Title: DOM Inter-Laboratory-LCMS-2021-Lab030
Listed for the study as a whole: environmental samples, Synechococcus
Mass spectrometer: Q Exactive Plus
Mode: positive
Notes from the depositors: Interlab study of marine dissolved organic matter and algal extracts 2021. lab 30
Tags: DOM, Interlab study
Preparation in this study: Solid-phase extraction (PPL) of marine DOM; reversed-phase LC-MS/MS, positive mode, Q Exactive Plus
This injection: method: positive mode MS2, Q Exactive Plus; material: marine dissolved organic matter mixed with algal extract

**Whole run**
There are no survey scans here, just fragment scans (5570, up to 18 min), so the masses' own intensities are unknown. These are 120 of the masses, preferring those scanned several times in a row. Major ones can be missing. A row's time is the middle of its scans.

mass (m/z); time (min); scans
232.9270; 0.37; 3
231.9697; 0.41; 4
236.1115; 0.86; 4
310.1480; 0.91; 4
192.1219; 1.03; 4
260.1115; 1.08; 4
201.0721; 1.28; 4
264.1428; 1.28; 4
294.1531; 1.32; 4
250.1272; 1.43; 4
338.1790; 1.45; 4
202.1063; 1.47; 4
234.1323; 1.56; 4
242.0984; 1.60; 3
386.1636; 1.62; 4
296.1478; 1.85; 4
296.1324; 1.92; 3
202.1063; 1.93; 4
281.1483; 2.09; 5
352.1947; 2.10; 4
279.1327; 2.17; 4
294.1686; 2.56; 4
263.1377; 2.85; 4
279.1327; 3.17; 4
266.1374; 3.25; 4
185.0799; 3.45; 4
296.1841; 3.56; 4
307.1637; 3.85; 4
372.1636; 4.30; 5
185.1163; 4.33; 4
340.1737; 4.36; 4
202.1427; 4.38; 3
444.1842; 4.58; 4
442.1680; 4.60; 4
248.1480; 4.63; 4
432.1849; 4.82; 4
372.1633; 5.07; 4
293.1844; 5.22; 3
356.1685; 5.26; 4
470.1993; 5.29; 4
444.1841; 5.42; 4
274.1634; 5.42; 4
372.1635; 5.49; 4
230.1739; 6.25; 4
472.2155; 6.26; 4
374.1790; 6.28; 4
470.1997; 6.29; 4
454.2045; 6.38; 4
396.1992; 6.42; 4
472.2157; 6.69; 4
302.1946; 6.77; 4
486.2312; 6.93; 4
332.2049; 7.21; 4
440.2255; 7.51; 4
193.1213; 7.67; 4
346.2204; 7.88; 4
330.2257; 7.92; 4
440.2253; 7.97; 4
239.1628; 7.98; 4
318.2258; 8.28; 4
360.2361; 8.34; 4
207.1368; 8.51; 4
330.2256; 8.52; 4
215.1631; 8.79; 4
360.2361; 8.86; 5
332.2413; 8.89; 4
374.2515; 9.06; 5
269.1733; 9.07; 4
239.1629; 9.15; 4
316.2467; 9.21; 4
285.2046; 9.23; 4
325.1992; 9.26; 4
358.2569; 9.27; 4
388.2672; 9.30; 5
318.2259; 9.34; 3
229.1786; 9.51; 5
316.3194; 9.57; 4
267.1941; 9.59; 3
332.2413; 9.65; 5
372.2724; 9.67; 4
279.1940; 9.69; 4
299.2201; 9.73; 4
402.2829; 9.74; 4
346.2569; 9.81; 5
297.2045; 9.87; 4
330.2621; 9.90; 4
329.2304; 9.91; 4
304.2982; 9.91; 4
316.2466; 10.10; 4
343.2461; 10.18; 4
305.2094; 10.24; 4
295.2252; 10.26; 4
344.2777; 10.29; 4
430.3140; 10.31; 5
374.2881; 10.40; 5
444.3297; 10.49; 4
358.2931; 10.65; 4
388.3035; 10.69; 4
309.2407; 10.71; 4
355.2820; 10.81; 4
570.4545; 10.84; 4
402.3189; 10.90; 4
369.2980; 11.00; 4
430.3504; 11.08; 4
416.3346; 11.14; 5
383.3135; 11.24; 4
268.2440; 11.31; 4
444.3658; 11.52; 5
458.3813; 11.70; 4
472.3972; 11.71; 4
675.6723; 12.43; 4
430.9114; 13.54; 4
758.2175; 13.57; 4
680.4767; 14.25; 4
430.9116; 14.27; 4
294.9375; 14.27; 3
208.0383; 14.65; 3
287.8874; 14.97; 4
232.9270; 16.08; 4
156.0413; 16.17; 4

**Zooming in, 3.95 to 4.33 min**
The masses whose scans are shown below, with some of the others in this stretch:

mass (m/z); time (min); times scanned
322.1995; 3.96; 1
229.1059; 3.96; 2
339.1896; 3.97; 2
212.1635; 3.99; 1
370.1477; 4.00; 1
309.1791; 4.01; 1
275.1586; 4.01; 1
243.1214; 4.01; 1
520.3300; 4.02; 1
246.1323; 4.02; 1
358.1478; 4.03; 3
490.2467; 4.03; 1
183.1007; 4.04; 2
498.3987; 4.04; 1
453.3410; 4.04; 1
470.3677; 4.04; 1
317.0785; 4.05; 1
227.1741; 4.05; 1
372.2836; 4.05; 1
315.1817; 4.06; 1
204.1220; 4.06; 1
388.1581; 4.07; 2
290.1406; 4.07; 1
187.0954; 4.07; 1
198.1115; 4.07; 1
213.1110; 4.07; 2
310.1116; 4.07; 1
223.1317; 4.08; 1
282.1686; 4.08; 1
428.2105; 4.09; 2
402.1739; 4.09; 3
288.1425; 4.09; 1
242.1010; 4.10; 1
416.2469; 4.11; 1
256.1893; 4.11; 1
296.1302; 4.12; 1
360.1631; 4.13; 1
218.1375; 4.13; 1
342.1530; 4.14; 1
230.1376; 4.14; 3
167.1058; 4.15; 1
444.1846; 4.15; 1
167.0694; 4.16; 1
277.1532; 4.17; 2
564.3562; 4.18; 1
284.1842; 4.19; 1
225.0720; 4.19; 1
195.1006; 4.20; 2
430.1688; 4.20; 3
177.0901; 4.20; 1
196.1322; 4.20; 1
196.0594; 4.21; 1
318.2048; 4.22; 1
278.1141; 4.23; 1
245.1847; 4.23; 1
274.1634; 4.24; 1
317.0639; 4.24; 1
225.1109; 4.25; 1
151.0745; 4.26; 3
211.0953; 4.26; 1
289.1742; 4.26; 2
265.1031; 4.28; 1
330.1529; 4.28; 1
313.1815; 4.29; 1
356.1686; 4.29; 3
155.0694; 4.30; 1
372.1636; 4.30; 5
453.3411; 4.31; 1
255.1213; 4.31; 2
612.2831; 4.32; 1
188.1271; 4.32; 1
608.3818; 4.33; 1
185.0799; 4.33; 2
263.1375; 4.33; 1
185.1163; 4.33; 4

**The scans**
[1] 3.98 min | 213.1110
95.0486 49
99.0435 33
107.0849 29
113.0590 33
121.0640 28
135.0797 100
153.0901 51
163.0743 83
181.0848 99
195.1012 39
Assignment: Ion formula C11H17O4+; adduct and structure open. Estimated probability 1.00.

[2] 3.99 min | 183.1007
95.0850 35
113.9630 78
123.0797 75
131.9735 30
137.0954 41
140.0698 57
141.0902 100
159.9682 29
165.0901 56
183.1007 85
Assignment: Ion formula C10H15O3+; adduct and structure open. Estimated probability 1.00.

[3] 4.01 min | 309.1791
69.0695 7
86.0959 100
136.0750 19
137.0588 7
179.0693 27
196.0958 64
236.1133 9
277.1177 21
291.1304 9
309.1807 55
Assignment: C16H25N2O4+; most likely C16H24N2O4 as [M+H]+. No structure assigned. Estimated probability 0.97. Likely class: Carboxylic acids and derivatives.
Structure candidates for C16H24N2O4 [M+H]+, most likely first:
  COC(=O)C(Cc1ccc(O)cc1)NC(=O)C(N)CC(C)C (0.18)
  none of these (0.82)

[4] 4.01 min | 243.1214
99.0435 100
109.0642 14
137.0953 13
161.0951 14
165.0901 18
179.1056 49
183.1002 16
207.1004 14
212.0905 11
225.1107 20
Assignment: C12H19O5+; most likely C12H18O5 as [M+H]+. No structure assigned. Estimated probability 0.94.

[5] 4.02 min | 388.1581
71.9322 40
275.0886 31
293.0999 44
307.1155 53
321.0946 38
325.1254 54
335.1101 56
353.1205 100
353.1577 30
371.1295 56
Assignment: C17H26NO9+; most likely C17H22O9 as [M+NH4]+. No structure assigned. Estimated probability 0.95. Likely class: Prenol lipids.

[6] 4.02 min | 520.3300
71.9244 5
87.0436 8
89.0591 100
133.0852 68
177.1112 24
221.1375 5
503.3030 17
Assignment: undecaethylene glycol, C22H46O12, [M+NH4]+, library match (level 2). SMILES OCCOCCOCCOCCOCCOCCOCCOCCOCCOCCOCCO

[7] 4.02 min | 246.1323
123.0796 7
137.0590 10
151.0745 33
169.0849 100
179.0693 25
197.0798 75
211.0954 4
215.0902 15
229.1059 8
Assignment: C11H20NO5+; most likely C11H16O5 as [M+NH4]+. No structure assigned. Estimated probability 0.99.

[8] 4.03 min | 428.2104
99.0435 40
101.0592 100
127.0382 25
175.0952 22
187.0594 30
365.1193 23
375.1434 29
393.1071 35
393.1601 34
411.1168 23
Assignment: C17H34NO11+; most likely C17H30O11 as [M+NH4]+. No structure assigned. Estimated probability 0.91.

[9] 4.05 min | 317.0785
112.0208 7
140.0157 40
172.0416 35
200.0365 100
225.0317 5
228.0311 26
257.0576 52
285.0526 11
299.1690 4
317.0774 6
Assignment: C12H17N2O6S+; most likely C12H16N2O6S as [M+H]+. No structure assigned. Estimated probability 0.98. Likely class: Carboxylic acids and derivatives.
Structure candidates for C12H16N2O6S [M+H]+, most likely first:
  COC(=O)CNC(=O)C1CSC2(C(=O)OC)CCC(=O)N12 (in silico) (0.11)
  none of these (0.89)

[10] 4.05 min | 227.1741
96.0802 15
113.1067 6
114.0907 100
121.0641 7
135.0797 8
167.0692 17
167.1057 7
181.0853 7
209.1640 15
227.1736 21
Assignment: Ion formula C12H23N2O2+; adduct and structure open. Estimated probability 0.99.

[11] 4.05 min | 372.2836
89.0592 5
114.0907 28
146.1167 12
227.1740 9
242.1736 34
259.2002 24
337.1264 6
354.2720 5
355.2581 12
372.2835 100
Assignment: C19H38N3O4+; most likely C19H37N3O4 as [M+H]+. No structure assigned. Estimated probability 0.99. Likely class: Fatty Acyls.
Structure candidates for C19H37N3O4 [M+H]+, most likely first:
  COC(=O)CCCCCNC(=O)CCCCCNC(=O)CCCCCN (in silico) (0.17)
  none of these (0.83)

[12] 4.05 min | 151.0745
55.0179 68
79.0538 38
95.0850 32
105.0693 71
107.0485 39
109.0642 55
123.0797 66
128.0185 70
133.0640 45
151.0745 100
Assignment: Ion formula C9H11O2+; adduct and structure open. Estimated probability 1.00.

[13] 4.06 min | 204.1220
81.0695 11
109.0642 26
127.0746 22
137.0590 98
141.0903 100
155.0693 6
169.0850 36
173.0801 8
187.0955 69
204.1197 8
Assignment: Ion formula C9H18NO4+; adduct and structure open. Estimated probability 1.00.

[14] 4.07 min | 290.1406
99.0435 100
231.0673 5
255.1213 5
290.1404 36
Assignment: Ion formula C13H24NO4S+; adduct and structure open. Estimated probability 0.95.

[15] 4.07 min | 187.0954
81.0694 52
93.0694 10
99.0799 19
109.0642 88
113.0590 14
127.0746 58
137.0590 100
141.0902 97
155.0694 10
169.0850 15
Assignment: Ion formula C9H15O4+; adduct and structure open. Estimated probability 1.00.

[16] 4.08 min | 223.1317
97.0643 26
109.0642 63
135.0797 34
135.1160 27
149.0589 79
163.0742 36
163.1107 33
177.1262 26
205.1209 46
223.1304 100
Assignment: Ion formula C13H19O3+; adduct and structure open. Estimated probability 1.00.

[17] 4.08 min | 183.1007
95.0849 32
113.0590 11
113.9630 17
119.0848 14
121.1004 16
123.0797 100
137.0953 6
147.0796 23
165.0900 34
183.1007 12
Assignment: C10H15O3+; most likely C10H14O3 as [M+H]+. No structure assigned. Estimated probability 0.88.

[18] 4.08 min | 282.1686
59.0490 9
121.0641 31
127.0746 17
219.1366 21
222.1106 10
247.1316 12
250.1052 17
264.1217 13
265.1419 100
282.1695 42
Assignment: Ion formula C15H24NO4+; adduct and structure open. Estimated probability 1.00.

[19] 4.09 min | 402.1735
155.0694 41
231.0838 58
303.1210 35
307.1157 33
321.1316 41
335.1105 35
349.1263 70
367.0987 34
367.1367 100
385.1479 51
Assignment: C18H28NO9+; most likely C18H24O9 as [M+NH4]+. No structure assigned. Estimated probability 0.95.

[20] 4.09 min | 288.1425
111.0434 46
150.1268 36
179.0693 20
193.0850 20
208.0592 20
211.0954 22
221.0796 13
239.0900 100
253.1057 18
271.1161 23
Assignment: Ion formula C13H22NO6+; adduct and structure open. Estimated probability 1.00.

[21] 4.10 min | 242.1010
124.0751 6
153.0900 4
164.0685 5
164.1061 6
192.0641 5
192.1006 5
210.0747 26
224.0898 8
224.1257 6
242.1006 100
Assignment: Ion formula C11H16NO5+; adduct and structure open. Estimated probability 1.00.

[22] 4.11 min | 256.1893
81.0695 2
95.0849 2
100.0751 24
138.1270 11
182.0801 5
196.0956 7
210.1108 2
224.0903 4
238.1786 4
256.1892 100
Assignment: Ion formula C14H26NO3+; adduct and structure open. Estimated probability 0.99.

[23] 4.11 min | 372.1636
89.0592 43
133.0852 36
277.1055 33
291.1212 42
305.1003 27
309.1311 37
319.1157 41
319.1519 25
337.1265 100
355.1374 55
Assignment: Ion formula C17H26NO8+; adduct and structure open. Estimated probability 1.00.

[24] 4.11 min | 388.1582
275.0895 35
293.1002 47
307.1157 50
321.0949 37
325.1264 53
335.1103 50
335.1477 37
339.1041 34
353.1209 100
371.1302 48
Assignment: Ion formula C17H26NO9+; adduct and structure open. Estimated probability 1.00. Likely class: Prenol lipids.

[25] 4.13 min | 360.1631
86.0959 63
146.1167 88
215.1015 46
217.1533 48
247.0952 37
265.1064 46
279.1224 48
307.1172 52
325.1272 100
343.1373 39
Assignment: Ion formula C16H26NO8+; adduct and structure open. Estimated probability 1.00.

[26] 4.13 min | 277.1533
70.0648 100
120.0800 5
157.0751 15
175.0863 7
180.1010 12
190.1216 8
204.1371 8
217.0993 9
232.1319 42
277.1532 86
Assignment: Ion formula C15H21N2O3+; adduct and structure open. Estimated probability 1.00.

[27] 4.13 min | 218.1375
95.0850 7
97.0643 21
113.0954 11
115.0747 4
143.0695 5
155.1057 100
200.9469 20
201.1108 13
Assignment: Ion formula C10H20NO4+; adduct and structure open. Estimated probability 1.00.

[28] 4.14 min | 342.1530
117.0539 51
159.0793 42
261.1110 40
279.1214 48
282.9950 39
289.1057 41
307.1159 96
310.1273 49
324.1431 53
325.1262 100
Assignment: Ion formula C16H24NO7+; adduct and structure open. Estimated probability 1.00.

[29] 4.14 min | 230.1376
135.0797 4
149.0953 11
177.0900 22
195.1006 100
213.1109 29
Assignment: Ion formula C11H20NO4+; adduct and structure open. Estimated probability 1.00.

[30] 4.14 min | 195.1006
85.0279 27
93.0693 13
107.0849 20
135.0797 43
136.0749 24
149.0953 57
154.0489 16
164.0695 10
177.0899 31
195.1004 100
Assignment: Ion formula C11H15O3+; adduct and structure open. Estimated probability 1.00.

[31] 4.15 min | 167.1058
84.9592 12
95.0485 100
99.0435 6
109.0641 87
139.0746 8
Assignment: Ion formula C10H15O2+; adduct and structure open. May be an in-source fragment. Estimated probability 1.00.

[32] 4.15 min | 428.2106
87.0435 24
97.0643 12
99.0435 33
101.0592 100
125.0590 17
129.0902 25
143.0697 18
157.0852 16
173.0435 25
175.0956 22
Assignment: C17H34NO11+; most likely C17H30O11 as [M+NH4]+. No structure assigned. Estimated probability 0.92.

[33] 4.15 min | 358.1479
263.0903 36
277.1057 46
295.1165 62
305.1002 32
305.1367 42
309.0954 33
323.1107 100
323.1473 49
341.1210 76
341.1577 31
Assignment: Ion formula C16H24NO8+; adduct and structure open. Estimated probability 1.00.

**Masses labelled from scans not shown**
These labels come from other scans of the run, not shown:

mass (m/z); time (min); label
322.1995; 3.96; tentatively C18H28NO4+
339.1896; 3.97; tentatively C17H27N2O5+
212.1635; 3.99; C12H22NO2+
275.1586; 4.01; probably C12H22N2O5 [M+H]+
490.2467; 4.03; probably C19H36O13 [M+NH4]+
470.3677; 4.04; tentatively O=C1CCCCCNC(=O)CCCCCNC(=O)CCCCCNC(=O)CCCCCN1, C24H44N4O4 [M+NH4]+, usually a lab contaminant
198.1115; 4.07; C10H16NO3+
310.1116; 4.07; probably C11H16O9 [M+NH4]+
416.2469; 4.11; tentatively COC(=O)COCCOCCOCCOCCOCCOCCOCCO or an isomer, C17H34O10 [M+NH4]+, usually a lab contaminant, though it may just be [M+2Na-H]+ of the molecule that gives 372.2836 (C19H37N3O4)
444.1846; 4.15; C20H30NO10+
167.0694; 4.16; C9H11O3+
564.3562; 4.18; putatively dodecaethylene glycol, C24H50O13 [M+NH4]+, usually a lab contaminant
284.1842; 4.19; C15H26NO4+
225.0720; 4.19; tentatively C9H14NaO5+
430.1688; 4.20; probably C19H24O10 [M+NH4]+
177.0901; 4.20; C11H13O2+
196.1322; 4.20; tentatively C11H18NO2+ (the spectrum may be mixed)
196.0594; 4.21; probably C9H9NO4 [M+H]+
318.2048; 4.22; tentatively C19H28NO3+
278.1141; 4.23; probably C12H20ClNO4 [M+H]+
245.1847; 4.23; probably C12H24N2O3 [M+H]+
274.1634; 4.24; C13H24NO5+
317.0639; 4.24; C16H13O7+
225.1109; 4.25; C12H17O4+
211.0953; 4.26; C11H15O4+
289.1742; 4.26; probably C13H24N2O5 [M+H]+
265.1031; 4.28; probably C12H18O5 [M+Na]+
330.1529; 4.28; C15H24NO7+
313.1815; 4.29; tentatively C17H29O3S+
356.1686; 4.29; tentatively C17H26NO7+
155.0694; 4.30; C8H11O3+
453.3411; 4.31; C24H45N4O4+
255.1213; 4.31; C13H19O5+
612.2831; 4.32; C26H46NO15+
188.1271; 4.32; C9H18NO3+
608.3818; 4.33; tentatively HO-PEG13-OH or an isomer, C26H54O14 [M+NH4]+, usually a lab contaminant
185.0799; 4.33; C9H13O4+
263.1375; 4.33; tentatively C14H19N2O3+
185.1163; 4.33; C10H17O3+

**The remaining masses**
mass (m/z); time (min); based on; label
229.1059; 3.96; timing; probably [M+H]+ of the molecule that gives 246.1323 (C11H16O5)
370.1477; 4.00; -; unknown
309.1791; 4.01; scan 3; probably C16H24N2O4 [M+H]+
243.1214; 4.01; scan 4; probably C12H18O5 [M+H]+
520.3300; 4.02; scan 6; putatively undecaethylene glycol, C22H46O12 [M+NH4]+, usually a lab contaminant
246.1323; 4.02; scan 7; probably C11H16O5 [M+NH4]+
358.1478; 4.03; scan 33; C16H24NO8+
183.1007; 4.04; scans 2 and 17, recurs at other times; probably C10H14O3 [M+H]+ (perhaps background, or a peak's tail)
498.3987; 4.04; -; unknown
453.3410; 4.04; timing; probably [M+H]+ of the molecule that gives 470.3677 (tentatively O=C1CCCCCNC(=O)CCCCCNC(=O)CCCCCNC(=O)CCCCCN1), usually a lab contaminant
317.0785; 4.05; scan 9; probably C12H16N2O6S [M+H]+
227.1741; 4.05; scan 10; C12H23N2O2+
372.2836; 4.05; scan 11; probably C19H37N3O4 [M+H]+
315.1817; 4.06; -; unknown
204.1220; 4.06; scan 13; C9H18NO4+
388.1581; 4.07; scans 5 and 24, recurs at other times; probably C17H22O9 [M+NH4]+ (perhaps background, or a peak's tail)
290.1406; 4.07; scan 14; C13H24NO4S+
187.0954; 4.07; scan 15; C9H15O4+
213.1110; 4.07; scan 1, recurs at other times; C11H17O4+ (perhaps background, or a peak's tail)
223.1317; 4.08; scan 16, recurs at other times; C13H19O3+ (perhaps background, or a peak's tail)
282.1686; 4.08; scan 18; C15H24NO4+
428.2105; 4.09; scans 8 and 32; probably C17H30O11 [M+NH4]+
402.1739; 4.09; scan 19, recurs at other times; probably C18H24O9 [M+NH4]+ (perhaps background, or a peak's tail)
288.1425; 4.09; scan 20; C13H22NO6+
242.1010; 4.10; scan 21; C11H16NO5+
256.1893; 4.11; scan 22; C14H26NO3+
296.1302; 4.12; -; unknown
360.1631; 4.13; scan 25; C16H26NO8+
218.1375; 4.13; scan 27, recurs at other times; C10H20NO4+ (perhaps background, or a peak's tail)
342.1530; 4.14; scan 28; C16H24NO7+
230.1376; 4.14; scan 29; C11H20NO4+
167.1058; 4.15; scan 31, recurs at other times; C10H15O2+ (perhaps background, or a peak's tail)
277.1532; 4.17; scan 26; C15H21N2O3+
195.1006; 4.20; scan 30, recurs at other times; C11H15O3+ (perhaps background, or a peak's tail)
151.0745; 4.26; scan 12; C9H11O2+
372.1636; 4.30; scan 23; C17H26NO8+

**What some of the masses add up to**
- At 4.02 min, 2 masses probably come from one molecule, C11H16O5: 246.1323 [M+NH4]+ and 229.1059 [M+H]+.
- At 4.04 min, 2 masses probably come from one molecule, tentatively O=C1CCCCCNC(=O)CCCCCNC(=O)CCCCCNC(=O)CCCCCN1 (C24H44N4O4), usually a lab contaminant: 470.3677 [M+NH4]+ and 453.3410 [M+H]+.